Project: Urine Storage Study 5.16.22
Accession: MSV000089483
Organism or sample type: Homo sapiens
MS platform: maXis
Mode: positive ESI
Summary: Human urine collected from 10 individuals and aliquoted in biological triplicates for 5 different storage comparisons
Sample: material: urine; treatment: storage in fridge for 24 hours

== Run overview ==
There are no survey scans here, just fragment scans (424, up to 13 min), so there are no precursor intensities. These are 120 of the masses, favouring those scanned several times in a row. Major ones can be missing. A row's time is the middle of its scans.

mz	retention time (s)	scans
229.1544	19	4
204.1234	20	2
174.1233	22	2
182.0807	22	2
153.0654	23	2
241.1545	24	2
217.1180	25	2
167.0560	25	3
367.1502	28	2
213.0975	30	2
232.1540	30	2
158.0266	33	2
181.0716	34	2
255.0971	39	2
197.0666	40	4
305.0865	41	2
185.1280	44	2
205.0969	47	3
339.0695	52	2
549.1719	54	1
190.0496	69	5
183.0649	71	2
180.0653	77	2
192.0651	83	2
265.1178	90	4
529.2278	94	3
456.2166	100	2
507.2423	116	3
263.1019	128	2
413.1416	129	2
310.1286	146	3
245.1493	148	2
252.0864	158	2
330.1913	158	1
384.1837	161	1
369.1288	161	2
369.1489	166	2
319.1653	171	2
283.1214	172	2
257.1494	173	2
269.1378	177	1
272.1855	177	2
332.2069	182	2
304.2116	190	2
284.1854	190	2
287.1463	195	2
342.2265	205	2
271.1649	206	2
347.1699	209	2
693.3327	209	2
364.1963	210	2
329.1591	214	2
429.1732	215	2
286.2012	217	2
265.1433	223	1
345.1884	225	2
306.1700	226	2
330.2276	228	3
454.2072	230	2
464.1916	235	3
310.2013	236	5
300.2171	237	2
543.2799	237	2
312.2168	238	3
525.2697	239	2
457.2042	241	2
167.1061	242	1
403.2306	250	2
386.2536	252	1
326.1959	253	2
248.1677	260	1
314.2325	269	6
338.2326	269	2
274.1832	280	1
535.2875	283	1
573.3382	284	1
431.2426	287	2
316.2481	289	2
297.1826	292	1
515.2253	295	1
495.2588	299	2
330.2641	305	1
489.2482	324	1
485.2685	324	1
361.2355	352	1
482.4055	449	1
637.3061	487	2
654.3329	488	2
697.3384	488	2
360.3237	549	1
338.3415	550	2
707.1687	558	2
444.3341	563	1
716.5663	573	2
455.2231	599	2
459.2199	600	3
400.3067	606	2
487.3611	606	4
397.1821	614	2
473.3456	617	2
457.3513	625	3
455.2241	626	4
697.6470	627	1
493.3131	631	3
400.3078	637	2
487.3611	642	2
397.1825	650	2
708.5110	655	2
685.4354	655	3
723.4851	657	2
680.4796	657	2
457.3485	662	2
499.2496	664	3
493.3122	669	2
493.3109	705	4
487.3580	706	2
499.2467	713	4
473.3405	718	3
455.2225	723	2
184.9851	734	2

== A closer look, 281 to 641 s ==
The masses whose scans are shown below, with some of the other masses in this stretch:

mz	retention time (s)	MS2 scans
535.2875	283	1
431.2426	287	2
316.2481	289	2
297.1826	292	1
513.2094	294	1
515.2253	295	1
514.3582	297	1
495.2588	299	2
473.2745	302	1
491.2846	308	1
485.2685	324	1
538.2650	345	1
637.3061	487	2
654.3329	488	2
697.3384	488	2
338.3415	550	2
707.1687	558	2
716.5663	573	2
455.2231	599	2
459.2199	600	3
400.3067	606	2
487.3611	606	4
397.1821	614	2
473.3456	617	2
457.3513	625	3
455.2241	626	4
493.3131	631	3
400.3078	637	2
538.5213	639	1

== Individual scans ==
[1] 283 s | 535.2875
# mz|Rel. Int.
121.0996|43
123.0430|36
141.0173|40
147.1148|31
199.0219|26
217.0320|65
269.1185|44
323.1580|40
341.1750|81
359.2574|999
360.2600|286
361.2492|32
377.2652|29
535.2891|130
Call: Ion C27H44NaO9+, likely [M+Na]+ of C27H44O9; structure open. Class: Steroids and steroid derivatives. This ion alone may not settle the call.
Peak formulas, by exact mass:
- 141.0173 = C6H5O4+
- 217.0320 = C6H10NaO7+
- 359.2574 = C23H35O3+
- 535.2891 = C27H44NaO9+ (precursor)

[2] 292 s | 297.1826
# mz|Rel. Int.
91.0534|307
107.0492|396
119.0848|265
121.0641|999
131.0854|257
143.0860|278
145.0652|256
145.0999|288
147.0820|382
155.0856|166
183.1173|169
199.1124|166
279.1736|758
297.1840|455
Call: By mass alone: 131.0854 C10H11+, 121.0641 C8H9O+, 119.0848 C9H11+, 107.0492 C7H7O+, 91.0534 C7H7+. Commonly read as 91.0534 (benzyl or tropylium), though other structures fit.

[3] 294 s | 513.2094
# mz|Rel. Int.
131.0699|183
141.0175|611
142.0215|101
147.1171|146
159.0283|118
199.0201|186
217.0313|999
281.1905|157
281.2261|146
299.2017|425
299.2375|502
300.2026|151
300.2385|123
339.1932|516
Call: Ion C26H34NaO9+, likely [M+Na]+ of C26H34O9; structure open.
Peak formulas, by exact mass:
- 131.0699 = C6H11O3+
- 141.0175 = C6H5O4+
- 147.1171 = C11H15+
- 159.0283 = C6H7O5+
- 199.0201 = C6H8NaO6+
- 217.0313 = C6H10NaO7+
- 281.2261 = C21H29+

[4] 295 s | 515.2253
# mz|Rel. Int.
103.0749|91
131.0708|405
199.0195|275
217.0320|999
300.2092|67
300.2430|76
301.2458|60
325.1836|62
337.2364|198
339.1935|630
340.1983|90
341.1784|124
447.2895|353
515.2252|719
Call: Ion C26H36NaO9+, likely [M+Na]+ of C26H36O9; structure open.
Peak formulas, by exact mass:
- 103.0749 = C5H11O2+
- 131.0708 = C6H11O3+
- 217.0320 = C6H10NaO7+
- 325.1836 = C14H29O8+
- 337.2364 = C20H33O4+
- 339.1935 = C22H27O3+
- 341.1784 = C14H29O9+
- 515.2252 = C26H36NaO9+ (precursor)

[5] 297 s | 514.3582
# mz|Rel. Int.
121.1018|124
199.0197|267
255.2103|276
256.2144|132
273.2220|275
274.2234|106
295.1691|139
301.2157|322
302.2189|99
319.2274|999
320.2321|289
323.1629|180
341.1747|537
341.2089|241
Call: Unassigned.

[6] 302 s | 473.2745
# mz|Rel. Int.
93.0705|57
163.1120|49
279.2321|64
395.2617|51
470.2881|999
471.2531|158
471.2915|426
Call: Best ion formula, uncertain: C24H41O9+. This ion alone may not settle the call. Some main peaks are unassigned, so the spectrum may be mixed.

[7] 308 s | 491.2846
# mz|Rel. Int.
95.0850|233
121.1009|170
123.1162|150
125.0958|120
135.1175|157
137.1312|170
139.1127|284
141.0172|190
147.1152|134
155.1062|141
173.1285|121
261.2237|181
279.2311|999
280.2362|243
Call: Ion C24H43O10+, likely [M+H]+ of C24H42O10; structure open. Class: Fatty Acyls. A better scan would help confirm this.
Peak formulas, by exact mass:
- 95.0850 = C7H11+
- 121.1009 = C9H13+
- 123.1162 = C9H15+
- 125.0958 = C8H13O+
- 137.1312 = C10H17+
- 141.0172 = C6H5O4+
- 155.1062 = C9H15O2+
- 279.2311 = C18H31O2+
Candidates for C24H42O10 [M+H]+, with the chance of each:
- 9-Hydroxy-10-O-glucuronoside-12Z-octadecenoate, CCCCCC=CCC(OC1OC(C(=O)O)C(O)C(O)C1O)C(O)CCCCCCCC(=O)O 8%
- 12-Hydroxy-13-O-glucuronoside-octadec-9Z-enoate, CCCCCC(O)C(CC=CCCCCCCCC(=O)O)OC1OC(C(=O)O)C(O)C(O)C1O 7%
- 12-O-Glucuronoside-13-hydroxyoctadec-9Z-enoate, CCCCCC(OC1OC(C(=O)O)C(O)C(O)C1O)C(O)CC=CCCCCCCCC(=O)O 6%
- something else 79%

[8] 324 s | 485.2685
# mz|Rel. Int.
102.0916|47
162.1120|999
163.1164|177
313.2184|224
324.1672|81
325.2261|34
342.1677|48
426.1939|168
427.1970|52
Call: Precursor loses C3H9N to 426.1939. By mass alone: 162.1120 C7H16NO3+.

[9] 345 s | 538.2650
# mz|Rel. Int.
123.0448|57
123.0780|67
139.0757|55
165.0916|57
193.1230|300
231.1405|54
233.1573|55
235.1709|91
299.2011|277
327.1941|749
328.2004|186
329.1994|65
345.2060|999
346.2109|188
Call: Best ion formula, uncertain: C27H40NO10+. This ion alone may not settle the call.
Peak formulas, by exact mass:
- 139.0757 = C8H11O2+
- 327.1941 = C21H27O3+
- 345.2060 = C21H29O4+

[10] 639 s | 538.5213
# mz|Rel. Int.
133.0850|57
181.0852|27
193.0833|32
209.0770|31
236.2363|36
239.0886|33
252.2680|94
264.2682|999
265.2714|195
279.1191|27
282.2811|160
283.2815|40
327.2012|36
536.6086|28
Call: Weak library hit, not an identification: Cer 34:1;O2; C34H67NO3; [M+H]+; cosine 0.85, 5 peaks.

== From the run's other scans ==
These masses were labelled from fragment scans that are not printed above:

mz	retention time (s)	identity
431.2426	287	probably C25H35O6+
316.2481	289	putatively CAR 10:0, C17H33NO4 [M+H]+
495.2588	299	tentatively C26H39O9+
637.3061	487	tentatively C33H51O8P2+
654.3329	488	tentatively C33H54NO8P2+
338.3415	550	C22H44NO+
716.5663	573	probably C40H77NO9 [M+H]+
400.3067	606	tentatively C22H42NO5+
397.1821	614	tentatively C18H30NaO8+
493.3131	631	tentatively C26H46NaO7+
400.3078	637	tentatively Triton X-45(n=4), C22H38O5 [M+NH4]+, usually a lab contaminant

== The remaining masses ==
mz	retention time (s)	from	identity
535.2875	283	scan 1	probably C27H44O9 [M+Na]+
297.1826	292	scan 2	no label
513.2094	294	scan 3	probably C26H34O9 [M+Na]+
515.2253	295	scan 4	probably C26H36O9 [M+Na]+
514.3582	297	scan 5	no label
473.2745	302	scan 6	tentatively C24H41O9+ (the spectrum may be mixed)
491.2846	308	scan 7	probably C24H42O10 [M+H]+
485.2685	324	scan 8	no label
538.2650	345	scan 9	tentatively C27H40NO10+
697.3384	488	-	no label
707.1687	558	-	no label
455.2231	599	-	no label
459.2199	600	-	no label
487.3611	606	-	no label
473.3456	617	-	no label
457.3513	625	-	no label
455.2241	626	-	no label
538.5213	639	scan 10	no label